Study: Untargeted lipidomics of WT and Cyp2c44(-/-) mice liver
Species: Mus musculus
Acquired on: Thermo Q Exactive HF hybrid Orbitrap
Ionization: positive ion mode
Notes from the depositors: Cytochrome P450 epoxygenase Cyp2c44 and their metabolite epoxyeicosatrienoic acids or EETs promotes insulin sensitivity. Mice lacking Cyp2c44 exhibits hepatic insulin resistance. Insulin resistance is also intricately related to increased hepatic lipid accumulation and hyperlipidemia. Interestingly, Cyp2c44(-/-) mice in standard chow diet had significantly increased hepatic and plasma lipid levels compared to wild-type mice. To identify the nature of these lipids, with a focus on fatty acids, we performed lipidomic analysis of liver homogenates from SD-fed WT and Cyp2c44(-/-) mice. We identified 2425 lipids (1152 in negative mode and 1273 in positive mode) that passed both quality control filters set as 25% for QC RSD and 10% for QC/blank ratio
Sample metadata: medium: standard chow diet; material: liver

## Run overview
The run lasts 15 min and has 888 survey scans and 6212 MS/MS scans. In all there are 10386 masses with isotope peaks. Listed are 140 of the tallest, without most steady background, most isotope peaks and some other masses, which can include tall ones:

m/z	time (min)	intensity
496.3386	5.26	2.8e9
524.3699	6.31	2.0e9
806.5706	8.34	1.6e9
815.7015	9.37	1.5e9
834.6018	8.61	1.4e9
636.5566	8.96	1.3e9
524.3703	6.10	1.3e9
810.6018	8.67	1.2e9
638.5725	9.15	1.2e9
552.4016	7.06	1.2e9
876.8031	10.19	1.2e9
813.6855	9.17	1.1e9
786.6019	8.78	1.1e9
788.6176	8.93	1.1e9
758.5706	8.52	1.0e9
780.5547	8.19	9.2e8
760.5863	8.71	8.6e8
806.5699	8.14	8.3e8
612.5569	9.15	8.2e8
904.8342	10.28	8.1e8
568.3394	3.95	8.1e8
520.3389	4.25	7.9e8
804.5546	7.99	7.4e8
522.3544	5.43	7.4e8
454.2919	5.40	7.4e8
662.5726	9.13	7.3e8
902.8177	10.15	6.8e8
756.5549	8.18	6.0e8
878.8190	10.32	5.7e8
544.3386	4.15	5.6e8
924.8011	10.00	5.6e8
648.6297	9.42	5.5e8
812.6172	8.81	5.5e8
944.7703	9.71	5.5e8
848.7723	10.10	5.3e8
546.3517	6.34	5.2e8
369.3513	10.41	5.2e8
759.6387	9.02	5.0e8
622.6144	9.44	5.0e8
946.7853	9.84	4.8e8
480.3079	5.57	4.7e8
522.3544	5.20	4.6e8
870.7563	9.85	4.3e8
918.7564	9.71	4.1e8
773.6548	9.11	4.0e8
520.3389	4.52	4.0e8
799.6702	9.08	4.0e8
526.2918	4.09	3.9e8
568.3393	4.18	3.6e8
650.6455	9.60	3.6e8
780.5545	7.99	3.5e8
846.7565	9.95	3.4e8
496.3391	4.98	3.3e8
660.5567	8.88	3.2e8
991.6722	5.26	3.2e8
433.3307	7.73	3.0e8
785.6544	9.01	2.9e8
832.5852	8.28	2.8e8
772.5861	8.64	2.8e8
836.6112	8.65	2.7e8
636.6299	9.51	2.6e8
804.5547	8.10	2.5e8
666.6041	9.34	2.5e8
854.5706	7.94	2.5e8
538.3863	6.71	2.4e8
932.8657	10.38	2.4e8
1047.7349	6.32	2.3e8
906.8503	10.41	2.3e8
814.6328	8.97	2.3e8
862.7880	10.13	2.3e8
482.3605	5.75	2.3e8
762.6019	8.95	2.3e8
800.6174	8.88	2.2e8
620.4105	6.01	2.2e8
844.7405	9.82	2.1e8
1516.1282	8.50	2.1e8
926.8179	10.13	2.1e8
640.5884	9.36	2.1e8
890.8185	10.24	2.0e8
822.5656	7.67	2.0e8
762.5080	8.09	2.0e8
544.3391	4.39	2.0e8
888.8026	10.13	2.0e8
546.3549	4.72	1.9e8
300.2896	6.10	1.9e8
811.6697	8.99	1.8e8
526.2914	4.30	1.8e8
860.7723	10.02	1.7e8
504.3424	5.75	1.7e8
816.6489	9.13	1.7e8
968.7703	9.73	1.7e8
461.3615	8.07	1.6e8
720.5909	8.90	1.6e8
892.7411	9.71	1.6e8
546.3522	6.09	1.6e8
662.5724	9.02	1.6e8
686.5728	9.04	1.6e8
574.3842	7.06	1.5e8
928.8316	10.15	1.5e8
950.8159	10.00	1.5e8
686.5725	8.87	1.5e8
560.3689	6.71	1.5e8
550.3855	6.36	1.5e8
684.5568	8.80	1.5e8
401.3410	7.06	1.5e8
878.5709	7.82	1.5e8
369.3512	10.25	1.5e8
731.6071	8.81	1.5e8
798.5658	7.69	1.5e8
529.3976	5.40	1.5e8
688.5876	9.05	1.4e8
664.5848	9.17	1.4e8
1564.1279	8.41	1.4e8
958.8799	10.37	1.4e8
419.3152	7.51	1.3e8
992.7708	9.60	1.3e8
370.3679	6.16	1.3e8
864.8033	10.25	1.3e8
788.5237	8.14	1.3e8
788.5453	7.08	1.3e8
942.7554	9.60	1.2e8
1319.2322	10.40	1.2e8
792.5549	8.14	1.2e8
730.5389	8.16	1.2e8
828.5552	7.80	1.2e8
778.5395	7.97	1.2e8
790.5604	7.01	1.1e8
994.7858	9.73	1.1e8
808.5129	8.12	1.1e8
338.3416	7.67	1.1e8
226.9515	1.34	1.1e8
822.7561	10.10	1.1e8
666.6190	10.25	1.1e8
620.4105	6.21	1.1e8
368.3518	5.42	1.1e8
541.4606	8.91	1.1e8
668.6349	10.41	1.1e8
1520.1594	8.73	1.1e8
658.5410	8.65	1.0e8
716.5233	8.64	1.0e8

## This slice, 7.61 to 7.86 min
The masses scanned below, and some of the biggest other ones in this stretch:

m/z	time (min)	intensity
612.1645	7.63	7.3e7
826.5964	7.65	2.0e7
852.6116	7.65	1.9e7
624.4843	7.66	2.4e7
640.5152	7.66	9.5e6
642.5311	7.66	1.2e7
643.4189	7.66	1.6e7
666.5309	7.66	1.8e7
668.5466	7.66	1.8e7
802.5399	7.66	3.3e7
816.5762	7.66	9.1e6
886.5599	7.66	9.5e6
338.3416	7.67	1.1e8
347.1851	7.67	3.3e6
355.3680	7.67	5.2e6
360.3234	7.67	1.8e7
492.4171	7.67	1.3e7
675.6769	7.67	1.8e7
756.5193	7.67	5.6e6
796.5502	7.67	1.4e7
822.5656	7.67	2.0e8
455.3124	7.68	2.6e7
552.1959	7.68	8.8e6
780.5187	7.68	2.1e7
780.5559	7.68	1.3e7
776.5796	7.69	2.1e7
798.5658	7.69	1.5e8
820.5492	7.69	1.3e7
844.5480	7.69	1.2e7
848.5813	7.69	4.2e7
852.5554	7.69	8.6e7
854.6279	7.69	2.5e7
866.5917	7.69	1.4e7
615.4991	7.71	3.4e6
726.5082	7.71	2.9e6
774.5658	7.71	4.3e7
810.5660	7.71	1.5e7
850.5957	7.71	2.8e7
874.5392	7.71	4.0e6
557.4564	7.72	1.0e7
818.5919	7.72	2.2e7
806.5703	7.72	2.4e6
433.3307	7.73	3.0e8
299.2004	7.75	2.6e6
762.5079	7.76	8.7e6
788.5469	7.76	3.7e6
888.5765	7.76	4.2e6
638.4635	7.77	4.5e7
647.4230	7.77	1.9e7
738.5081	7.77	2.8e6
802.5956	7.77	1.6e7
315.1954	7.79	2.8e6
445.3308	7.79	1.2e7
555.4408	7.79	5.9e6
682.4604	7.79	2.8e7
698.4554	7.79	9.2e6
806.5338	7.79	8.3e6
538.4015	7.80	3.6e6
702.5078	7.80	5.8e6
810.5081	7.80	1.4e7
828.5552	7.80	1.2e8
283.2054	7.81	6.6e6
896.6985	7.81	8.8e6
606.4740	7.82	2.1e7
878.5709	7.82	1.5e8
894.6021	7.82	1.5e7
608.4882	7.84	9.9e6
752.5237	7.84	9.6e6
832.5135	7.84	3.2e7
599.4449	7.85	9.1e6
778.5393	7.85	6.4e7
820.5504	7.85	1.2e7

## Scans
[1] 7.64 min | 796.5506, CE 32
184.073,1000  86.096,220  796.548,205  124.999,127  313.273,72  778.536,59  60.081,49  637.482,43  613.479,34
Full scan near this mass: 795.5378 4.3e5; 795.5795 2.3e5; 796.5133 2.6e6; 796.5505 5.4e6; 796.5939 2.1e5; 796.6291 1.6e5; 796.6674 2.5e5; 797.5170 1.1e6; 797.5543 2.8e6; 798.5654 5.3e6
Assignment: Best ion formula, uncertain: C42H80NNaO9P+. Estimated probability 0.90. Likely class: Glycerophospholipids. This ion alone may not settle the call.
Fragment ions: 796.548: C42H80NNaO9P+ (precursor); 778.536: C42H78NNaO8P+ (loss of H2O); 313.273: C19H37O3+; 86.096: C5H12N+; 60.081: C3H10N+

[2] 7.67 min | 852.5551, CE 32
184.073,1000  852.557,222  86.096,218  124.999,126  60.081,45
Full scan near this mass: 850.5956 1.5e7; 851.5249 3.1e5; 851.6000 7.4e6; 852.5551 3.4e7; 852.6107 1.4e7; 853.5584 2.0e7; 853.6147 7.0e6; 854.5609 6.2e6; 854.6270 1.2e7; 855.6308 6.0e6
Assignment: phosphatidylcholine; PC 42:11; C50H78NO8P; [M+H]+.
Fragment ions: 852.557: C50H79NO8P+ (precursor); 184.073: C5H15NO4P+; 124.999: C2H6O4P+; 86.096: C5H12N+; 60.081: C3H10N+

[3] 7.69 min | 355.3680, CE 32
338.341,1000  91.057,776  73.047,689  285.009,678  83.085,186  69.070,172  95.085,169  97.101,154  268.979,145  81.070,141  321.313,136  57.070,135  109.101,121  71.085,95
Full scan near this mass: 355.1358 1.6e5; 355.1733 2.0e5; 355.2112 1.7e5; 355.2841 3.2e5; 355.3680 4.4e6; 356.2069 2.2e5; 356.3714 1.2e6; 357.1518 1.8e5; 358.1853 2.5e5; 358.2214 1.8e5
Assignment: C22H47N2O+; most likely C22H43NO as [M+NH4]+. No structure assigned.

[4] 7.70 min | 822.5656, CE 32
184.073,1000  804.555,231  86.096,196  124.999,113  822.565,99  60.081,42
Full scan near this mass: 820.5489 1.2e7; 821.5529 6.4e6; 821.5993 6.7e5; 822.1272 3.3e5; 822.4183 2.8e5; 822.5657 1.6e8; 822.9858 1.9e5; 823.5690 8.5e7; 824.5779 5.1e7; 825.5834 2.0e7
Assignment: C46H81NO9P+; most likely C46H80NO9P as [M+H]+. No structure assigned. Estimated probability 0.90. Likely class: Glycerophospholipids.
Fragment ions: 822.565: C46H81NO9P+ (precursor); 804.555: C46H79NO8P+ (loss of H2O); 184.073: C5H15NO4P+; 124.999: C2H6O4P+; 86.096: C5H12N+; 60.081: C3H10N+

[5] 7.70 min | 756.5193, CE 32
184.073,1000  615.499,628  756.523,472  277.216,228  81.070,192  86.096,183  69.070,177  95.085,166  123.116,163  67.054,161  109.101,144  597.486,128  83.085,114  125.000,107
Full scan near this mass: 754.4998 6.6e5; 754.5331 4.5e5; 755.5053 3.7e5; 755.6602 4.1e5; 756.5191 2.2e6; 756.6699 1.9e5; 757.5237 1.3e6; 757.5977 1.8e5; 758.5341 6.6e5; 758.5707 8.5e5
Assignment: Best ion formula, uncertain: C41H75NO9P+. This ion alone may not settle the call. Estimated probability 0.85.
Fragment ions: 756.523: C41H75NO9P+ (precursor); 615.499: C39H67O5+; 277.216: C18H29O2+; 184.073: C5H15NO4P+; 125.000: C2H6O4P+; 109.101: C8H13+; 95.085: C7H11+; 86.096: C5H12N+; 83.085: C6H11+; 81.070: C6H9+; 69.070: C5H9+; 67.054: C5H7+

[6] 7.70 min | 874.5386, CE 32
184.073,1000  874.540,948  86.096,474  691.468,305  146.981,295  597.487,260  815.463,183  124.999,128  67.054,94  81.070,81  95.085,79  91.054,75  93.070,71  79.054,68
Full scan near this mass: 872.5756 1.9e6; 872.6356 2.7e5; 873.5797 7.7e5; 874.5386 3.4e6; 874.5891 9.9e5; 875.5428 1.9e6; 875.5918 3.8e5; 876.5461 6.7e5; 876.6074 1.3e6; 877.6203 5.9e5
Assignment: Comes out with scan 2, and the two masses fit one molecule, C50H78NO8P, as [M+H]+ there and [M+Na]+ here. The ion is then C50H78NNaO8P+.
Fragment ions: 874.540: C50H78NNaO8P+ (precursor); 815.463: C47H69NaO8P+ (loss of C3H9N); 146.981: C2H5NaO4P+; 95.085: C7H11+; 93.070: C7H9+; 91.054: C7H7+; 86.096: C5H12N+; 81.070: C6H9+; 79.054: C6H7+; 67.054: C5H7+

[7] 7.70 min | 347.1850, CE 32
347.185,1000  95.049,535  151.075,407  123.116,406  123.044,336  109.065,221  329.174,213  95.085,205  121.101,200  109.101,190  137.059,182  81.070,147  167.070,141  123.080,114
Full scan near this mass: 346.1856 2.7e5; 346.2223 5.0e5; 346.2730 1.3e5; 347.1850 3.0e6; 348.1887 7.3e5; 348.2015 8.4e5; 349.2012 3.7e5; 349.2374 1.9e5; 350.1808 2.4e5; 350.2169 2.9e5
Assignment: The ion is C20H27O5+. Estimated probability 0.99.
Fragment ions: 347.185: C20H27O5+ (precursor); 329.174: C20H25O4+ (loss of H2O); 167.070: C9H11O3+; 151.075: C9H11O2+; 137.059: C8H9O2+; 123.044: C7H7O2+; 109.101: C8H13+; 109.065: C7H9O+; 95.085: C7H11+; 95.049: C6H7O+; 81.070: C6H9+

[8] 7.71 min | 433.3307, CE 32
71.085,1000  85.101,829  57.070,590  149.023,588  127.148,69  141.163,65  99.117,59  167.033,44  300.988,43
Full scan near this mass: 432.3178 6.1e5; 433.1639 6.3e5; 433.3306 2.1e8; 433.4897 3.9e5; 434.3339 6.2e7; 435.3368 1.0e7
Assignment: The ion is C27H45O4+. Estimated probability 1.00. Likely class: Benzene and substituted derivatives.
Fragment ions: 167.033: C8H7O4+; 149.023: C8H5O3+; 141.163: C10H21+; 127.148: C9H19+; 99.117: C7H15+; 85.101: C6H13+; 71.085: C5H11+; 57.070: C4H9+

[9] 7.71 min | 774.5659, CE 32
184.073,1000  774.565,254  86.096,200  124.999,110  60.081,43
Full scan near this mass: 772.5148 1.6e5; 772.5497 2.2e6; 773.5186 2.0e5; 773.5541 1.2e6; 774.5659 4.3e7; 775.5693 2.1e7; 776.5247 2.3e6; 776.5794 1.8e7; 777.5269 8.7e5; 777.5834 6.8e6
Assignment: The ion is C42H81NO9P+. Estimated probability 0.95. Likely class: Glycerophospholipids.
Fragment ions: 774.565: C42H81NO9P+ (precursor); 184.073: C5H15NO4P+; 124.999: C2H6O4P+; 86.096: C5H12N+; 60.081: C3H10N+

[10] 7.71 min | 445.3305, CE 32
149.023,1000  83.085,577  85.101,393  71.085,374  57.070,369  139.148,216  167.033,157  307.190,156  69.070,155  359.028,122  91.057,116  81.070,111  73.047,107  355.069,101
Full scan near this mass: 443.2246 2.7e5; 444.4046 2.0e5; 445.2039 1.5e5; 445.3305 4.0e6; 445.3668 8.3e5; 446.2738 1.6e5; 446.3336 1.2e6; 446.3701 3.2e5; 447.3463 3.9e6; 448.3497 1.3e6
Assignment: C28H45O4+; most likely C28H44O4 as [M+H]+. No structure assigned. Estimated probability 0.83.
Fragment ions: 307.190: C18H27O4+; 167.033: C8H7O4+; 149.023: C8H5O3+; 139.148: C10H19+; 85.101: C6H13+; 83.085: C6H11+; 81.070: C6H9+; 71.085: C5H11+; 69.070: C5H9+; 57.070: C4H9+

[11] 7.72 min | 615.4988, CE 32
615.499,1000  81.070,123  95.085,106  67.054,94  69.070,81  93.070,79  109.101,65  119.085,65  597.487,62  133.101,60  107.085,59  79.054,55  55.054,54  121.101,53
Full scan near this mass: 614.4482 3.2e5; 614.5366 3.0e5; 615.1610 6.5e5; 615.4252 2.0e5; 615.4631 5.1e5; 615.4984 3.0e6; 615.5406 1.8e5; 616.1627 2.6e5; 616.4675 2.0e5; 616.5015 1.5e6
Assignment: The ion is C39H67O5+. Estimated probability 0.99. Likely class: Glycerolipids.
Fragment ions: 615.499: C39H67O5+ (precursor); 597.487: C39H65O4+ (loss of H2O); 133.101: C10H13+; 119.085: C9H11+; 109.101: C8H13+; 107.085: C8H11+; 95.085: C7H11+; 93.070: C7H9+; 81.070: C6H9+; 79.054: C6H7+; 69.070: C5H9+; 67.054: C5H7+; 55.054: C4H7+

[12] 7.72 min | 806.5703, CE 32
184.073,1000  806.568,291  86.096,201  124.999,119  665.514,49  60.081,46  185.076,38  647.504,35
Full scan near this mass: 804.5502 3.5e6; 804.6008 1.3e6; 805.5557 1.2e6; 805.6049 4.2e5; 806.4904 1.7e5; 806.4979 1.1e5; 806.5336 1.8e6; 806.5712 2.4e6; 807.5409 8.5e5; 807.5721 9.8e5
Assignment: Level 3: PC 38:6 | C46H80NO8P | [M+H]+. Only the total of carbons and double bonds is known.
Fragment ions: 806.568: C46H81NO8P+ (precursor); 184.073: C5H15NO4P+; 124.999: C2H6O4P+; 86.096: C5H12N+; 60.081: C3H10N+

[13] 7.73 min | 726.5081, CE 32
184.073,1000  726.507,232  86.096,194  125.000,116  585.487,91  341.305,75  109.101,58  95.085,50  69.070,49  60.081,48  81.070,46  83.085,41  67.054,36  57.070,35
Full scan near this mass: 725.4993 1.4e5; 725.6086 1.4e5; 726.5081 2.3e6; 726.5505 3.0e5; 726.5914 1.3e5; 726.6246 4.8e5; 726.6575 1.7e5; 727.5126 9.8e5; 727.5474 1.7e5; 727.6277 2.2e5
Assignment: The ion is C40H73NO8P+. Estimated probability 0.98. Likely class: Glycerophospholipids.
Fragment ions: 726.507: C40H73NO8P+ (precursor); 585.487: C38H65O4+; 341.305: C21H41O3+; 184.073: C5H15NO4P+; 125.000: C2H6O4P+; 109.101: C8H13+; 95.085: C7H11+; 86.096: C5H12N+; 83.085: C6H11+; 81.070: C6H9+; 69.070: C5H9+; 60.081: C3H10N+

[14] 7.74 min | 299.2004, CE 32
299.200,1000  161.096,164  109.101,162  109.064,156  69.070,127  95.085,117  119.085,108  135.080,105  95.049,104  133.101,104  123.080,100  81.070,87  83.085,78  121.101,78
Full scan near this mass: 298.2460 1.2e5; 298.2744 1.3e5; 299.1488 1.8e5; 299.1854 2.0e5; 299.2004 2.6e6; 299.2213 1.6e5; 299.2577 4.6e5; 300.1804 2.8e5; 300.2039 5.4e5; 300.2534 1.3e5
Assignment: The ion is C20H27O2+. Estimated probability 1.00.
Fragment ions: 299.200: C20H27O2+ (precursor); 161.096: C11H13O+; 135.080: C9H11O+; 133.101: C10H13+; 119.085: C9H11+; 109.101: C8H13+; 109.064: C7H9O+; 95.085: C7H11+; 95.049: C6H7O+; 83.085: C6H11+; 81.070: C6H9+; 69.070: C5H9+

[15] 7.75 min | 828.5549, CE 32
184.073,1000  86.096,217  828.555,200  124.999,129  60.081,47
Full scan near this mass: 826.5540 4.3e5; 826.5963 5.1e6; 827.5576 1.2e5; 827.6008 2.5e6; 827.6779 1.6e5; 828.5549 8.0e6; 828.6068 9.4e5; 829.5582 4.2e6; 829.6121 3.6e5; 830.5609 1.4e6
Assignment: [M+H]+ of PC 40:9, C48H78NO8P (rule-based lipid annotation). Only the total of carbons and double bonds is known.
Fragment ions: 828.555: C48H79NO8P+ (precursor); 184.073: C5H15NO4P+; 124.999: C2H6O4P+; 86.096: C5H12N+; 60.081: C3H10N+

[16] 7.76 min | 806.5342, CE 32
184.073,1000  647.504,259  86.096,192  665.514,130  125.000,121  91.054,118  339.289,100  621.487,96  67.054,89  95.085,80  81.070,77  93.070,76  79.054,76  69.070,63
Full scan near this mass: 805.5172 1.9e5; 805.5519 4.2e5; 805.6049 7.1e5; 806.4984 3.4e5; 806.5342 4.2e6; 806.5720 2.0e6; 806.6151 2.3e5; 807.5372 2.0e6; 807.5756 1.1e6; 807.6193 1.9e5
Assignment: The ion is C45H77NO9P+. Estimated probability 0.98. Likely class: Glycerophospholipids.
Fragment ions: 665.514: C43H69O5+; 339.289: C21H39O3+; 184.073: C5H15NO4P+; 125.000: C2H6O4P+; 95.085: C7H11+; 93.070: C7H9+; 91.054: C7H7+; 86.096: C5H12N+; 81.070: C6H9+; 79.054: C6H7+; 69.070: C5H9+; 67.054: C5H7+

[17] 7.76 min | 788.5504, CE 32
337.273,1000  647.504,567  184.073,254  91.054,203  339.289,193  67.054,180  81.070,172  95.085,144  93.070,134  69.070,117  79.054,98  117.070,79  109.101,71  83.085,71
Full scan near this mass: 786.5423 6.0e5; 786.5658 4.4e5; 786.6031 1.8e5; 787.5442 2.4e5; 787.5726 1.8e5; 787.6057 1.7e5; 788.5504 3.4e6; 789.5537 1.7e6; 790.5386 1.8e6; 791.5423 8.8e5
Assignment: Lipid PS 36:2 (C42H78NO10P, [M+H]+); chains and positions are not fixed. Estimated probability 0.94.
Fragment ions: 339.289: C21H39O3+; 337.273: C21H37O3+; 184.073: C5H15NO4P+; 117.070: C9H9+; 109.101: C8H13+; 95.085: C7H11+; 93.070: C7H9+; 91.054: C7H7+; 83.085: C6H11+; 81.070: C6H9+; 79.054: C6H7+; 69.070: C5H9+; 67.054: C5H7+

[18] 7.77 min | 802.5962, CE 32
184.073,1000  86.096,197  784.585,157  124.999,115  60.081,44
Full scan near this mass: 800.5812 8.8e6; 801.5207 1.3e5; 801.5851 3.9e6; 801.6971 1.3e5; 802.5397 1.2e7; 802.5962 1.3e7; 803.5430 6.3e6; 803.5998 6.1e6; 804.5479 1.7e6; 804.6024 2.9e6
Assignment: Lipid PC 36:2;O (C44H84NO9P, [M+H]+); chains and positions are not fixed. Estimated probability 0.93.
Fragment ions: 784.585: C44H83NO8P+ (loss of H2O); 184.073: C5H15NO4P+; 124.999: C2H6O4P+; 86.096: C5H12N+; 60.081: C3H10N+

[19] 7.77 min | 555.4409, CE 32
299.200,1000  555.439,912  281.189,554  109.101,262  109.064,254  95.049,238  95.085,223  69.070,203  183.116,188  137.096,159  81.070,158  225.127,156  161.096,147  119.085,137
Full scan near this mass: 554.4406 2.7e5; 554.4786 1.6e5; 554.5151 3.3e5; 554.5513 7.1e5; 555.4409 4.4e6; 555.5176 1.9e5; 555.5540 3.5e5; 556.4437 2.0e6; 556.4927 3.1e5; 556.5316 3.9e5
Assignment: The ion is C36H59O4+. Estimated probability 0.95.
Fragment ions: 555.439: C36H59O4+ (precursor); 299.200: C20H27O2+; 281.189: C20H25O+; 225.127: C16H17O+; 183.116: C14H15+; 161.096: C11H13O+; 137.096: C9H13O+; 119.085: C9H11+; 109.101: C8H13+; 109.064: C7H9O+; 95.085: C7H11+; 95.049: C6H7O+; 81.070: C6H9+; 69.070: C5H9+

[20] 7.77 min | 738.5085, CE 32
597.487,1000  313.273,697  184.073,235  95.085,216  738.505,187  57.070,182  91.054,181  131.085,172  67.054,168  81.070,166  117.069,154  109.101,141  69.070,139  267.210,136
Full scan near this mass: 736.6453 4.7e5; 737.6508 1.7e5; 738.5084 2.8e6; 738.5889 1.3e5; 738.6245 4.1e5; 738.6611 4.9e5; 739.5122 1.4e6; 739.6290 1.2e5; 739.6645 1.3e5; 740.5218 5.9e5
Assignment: The ion is C41H73NO8P+. Estimated probability 0.99. Likely class: Glycerophospholipids.
Fragment ions: 738.505: C41H73NO8P+ (precursor); 597.487: C39H65O4+; 313.273: C19H37O3+; 267.210: C20H27+; 184.073: C5H15NO4P+; 131.085: C10H11+; 117.069: C9H9+; 109.101: C8H13+; 95.085: C7H11+; 91.054: C7H7+; 81.070: C6H9+; 69.070: C5H9+; 67.054: C5H7+; 57.070: C4H9+

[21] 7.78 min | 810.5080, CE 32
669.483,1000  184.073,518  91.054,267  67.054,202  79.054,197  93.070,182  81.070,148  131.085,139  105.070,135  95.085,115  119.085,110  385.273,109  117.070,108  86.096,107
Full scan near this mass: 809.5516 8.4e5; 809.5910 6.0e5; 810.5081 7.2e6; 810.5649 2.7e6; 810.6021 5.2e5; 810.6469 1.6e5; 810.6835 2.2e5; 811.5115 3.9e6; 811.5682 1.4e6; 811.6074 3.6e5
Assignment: The ion is C47H73NO8P+. Estimated probability 0.97. Likely class: Glycerophospholipids.
Fragment ions: 184.073: C5H15NO4P+; 131.085: C10H11+; 119.085: C9H11+; 117.070: C9H9+; 105.070: C8H9+; 95.085: C7H11+; 93.070: C7H9+; 91.054: C7H7+; 86.096: C5H12N+; 81.070: C6H9+; 79.054: C6H7+; 67.054: C5H7+

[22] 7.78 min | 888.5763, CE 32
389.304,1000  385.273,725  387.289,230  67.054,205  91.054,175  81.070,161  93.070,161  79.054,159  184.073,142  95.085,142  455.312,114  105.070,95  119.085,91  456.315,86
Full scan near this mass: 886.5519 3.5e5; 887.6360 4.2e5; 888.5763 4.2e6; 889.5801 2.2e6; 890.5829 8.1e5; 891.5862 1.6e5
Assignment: The ion is C50H83NO10P+. Estimated probability 0.97. Likely class: Glycerophospholipids.
Fragment ions: 389.304: C25H41O3+; 387.289: C25H39O3+; 184.073: C5H15NO4P+; 119.085: C9H11+; 105.070: C8H9+; 95.085: C7H11+; 93.070: C7H9+; 91.054: C7H7+; 81.070: C6H9+; 79.054: C6H7+; 67.054: C5H7+

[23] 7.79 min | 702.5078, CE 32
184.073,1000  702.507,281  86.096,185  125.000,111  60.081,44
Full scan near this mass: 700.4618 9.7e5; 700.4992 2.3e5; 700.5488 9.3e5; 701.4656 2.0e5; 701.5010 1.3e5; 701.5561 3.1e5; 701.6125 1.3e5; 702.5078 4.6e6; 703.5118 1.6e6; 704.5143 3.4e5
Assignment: Lipid: PC 30:2 (C38H72NO8P, [M+H]+). Sum composition; the individual chains are not resolved.
Fragment ions: 702.507: C38H73NO8P+ (precursor); 184.073: C5H15NO4P+; 125.000: C2H6O4P+; 86.096: C5H12N+; 60.081: C3H10N+

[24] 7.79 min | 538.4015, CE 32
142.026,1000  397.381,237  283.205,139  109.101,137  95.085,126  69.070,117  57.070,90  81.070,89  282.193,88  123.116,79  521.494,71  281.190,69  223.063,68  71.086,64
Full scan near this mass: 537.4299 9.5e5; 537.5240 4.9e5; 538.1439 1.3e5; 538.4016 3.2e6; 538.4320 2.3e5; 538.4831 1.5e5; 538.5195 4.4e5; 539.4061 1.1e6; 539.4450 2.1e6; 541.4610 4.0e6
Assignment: [M+H]+ of C31H56NO4P; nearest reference CCC(CCC(C)C1CCC2C3CC=C4CC(OP(=O)(O)OCCN)CCC4(C)C3CCC12C)C(C)C, or a close isomer.
Fragment ions: 397.381: C29H49+; 142.026: C2H9NO4P+; 109.101: C8H13+; 95.085: C7H11+; 81.070: C6H9+; 71.086: C5H11+; 69.070: C5H9+

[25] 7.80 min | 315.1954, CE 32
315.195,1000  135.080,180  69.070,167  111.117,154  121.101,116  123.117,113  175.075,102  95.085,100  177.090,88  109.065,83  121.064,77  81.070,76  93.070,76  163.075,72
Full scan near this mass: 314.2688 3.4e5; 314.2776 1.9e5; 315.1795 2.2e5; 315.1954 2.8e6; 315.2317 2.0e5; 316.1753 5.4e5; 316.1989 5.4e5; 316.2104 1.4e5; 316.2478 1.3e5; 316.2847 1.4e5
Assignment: The ion is C20H27O3+. Estimated probability 1.00.
Fragment ions: 315.195: C20H27O3+ (precursor); 177.090: C11H13O2+; 175.075: C11H11O2+; 163.075: C10H11O2+; 135.080: C9H11O+; 121.064: C8H9O+; 111.117: C8H15+; 109.065: C7H9O+; 95.085: C7H11+; 93.070: C7H9+; 81.070: C6H9+; 69.070: C5H9+

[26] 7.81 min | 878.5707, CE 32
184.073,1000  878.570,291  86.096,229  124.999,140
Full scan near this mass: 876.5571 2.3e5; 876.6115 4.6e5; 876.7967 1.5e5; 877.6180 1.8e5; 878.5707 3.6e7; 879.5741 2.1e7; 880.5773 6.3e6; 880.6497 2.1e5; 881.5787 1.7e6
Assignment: Fragments are those of a phosphatidylcholine. Mass fits PC 44:12, C52H80NO8P, as [M+H]+.
Fragment ions: 878.570: C52H81NO8P+ (precursor); 184.073: C5H15NO4P+; 124.999: C2H6O4P+; 86.096: C5H12N+

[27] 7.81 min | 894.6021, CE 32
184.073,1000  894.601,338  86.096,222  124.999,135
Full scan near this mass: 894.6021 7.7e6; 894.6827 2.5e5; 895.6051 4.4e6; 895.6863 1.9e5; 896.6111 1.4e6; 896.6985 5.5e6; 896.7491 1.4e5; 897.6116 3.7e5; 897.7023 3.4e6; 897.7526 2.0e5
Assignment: Formula only (level 4): ion C53H85NO8P+; adduct uncertain.
Fragment ions: 894.601: C53H85NO8P+ (precursor); 184.073: C5H15NO4P+; 124.999: C2H6O4P+; 86.096: C5H12N+

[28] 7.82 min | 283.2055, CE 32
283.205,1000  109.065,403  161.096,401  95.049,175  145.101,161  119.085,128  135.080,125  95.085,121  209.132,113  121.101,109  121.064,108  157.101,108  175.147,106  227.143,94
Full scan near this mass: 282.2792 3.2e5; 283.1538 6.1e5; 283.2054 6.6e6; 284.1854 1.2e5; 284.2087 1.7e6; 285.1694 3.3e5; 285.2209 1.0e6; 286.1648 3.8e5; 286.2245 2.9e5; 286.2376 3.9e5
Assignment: Appears at about the same time as scan 24, whose fragments include this mass, so it may be a piece broken off in the ion source. From this scan alone: The ion is C20H27O+. Estimated probability 1.00.
Fragment ions: 283.205: C20H27O+ (precursor); 227.143: C16H19O+ (loss of C4H8); 209.132: C16H17+ (loss of C4H10O); 175.147: C13H19+; 161.096: C11H13O+; 157.101: C12H13+; 145.101: C11H13+; 135.080: C9H11O+; 121.064: C8H9O+; 119.085: C9H11+; 109.065: C7H9O+; 95.085: C7H11+; 95.049: C6H7O+

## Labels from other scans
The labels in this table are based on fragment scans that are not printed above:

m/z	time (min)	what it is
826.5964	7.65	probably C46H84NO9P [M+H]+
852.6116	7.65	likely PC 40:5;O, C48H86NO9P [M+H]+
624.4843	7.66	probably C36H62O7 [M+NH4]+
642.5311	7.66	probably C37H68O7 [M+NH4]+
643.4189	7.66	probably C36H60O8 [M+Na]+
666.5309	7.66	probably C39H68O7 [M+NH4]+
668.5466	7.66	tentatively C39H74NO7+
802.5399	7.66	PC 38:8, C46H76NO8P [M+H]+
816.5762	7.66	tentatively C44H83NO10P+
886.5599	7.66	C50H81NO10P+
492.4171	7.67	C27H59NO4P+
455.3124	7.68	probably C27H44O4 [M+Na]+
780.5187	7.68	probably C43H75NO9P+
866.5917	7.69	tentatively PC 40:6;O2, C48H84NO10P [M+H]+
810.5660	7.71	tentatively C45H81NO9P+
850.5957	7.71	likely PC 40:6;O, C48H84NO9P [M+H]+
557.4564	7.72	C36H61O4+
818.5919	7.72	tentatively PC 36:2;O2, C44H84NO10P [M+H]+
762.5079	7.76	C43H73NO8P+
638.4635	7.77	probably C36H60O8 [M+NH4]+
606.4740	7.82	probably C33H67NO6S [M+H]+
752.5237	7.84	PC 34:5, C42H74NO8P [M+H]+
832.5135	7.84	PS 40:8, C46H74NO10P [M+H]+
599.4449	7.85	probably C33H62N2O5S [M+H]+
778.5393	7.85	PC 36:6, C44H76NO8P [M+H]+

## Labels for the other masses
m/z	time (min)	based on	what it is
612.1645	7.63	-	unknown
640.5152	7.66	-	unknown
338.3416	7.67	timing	probably [M+H]+ of the molecule that gives 355.3680 (C22H43NO)
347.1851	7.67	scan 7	C20H27O5+
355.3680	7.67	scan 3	probably C22H43NO [M+NH4]+
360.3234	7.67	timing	probably [M+Na]+ of the molecule that gives 355.3680 (C22H43NO)
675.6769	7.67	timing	probably [2M+H]+ of the molecule that gives 355.3680 (C22H43NO)
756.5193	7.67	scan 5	tentatively C41H75NO9P+
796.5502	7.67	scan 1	tentatively C42H80NNaO9P+
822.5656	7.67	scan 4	probably C46H80NO9P [M+H]+
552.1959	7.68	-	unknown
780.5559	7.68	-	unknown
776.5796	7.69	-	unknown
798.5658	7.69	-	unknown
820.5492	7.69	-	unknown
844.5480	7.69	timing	probably [M+Na]+ of the molecule that gives 822.5656 (C46H80NO9P)
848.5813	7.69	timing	probably [M+H-H2O]+ of the molecule that gives 866.5917 (tentatively PC 40:6;O2)
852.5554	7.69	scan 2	PC 42:11, C50H78NO8P [M+H]+
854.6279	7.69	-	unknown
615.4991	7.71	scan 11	C39H67O5+
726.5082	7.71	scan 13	C40H73NO8P+
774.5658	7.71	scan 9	C42H81NO9P+
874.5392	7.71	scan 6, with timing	probably [M+Na]+ of the molecule that gives 852.5554 (PC 42:11)
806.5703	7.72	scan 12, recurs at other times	PC 38:6, C46H80NO8P [M+H]+ (perhaps background, or a peak's tail)
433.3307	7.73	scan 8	C27H45O4+
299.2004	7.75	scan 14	C20H27O2+
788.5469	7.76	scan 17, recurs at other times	PS 36:2, C42H78NO10P [M+H]+ (perhaps background, or a peak's tail)
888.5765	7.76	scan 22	C50H83NO10P+
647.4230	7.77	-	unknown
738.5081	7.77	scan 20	C41H73NO8P+
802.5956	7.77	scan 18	PC 36:2;O, C44H84NO9P [M+H]+
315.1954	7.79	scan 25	C20H27O3+
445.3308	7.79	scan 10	probably C28H44O4 [M+H]+
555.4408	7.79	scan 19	C36H59O4+
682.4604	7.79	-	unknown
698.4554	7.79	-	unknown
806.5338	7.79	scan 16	C45H77NO9P+
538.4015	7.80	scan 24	tentatively CCC(CCC(C)C1CCC2C3CC=C4CC(OP(=O)(O)OCCN)CCC4(C)C3CCC12C)C(C)C or an isomer, C31H56NO4P [M+H]+
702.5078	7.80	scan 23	PC 30:2, C38H72NO8P [M+H]+
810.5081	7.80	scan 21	C47H73NO8P+
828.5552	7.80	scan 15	PC 40:9, C48H78NO8P [M+H]+
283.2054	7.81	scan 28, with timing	C20H27O+, probably an in-source fragment of the molecule that gives 538.4015 (C31H56NO4P)
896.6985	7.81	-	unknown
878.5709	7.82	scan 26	PC 44:12, C52H80NO8P [M+H]+
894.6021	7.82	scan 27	C53H85NO8P+
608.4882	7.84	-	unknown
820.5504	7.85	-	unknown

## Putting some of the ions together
- At 7.67 min, 2 masses probably come from one molecule, C46H80NO9P: 822.5656 [M+H]+ and 844.5480 [M+Na]+.
- At 7.67 min, 4 masses probably come from one molecule, C22H43NO: 355.3680 [M+NH4]+, 338.3416 [M+H]+, 360.3234 [M+Na]+ and 675.6769 [2M+H]+.
- At 7.69 min, 2 masses probably come from one molecule, PC 42:11 (C50H78NO8P): 852.5554 [M+H]+ and 874.5392 [M+Na]+.
- At 7.69 min, 2 masses probably come from one molecule, tentatively PC 40:6;O2 (C48H84NO10P): 866.5917 [M+H]+ and 848.5813 [M+H-H2O]+.
- At 7.80 min, 2 masses probably come from one molecule, tentatively CCC(CCC(C)C1CCC2C3CC=C4CC(OP(=O)(O)OCCN)CCC4(C)C3CCC12C)C(C)C or an isomer (C31H56NO4P): 538.4015 [M+H]+ and 283.2054 fragment.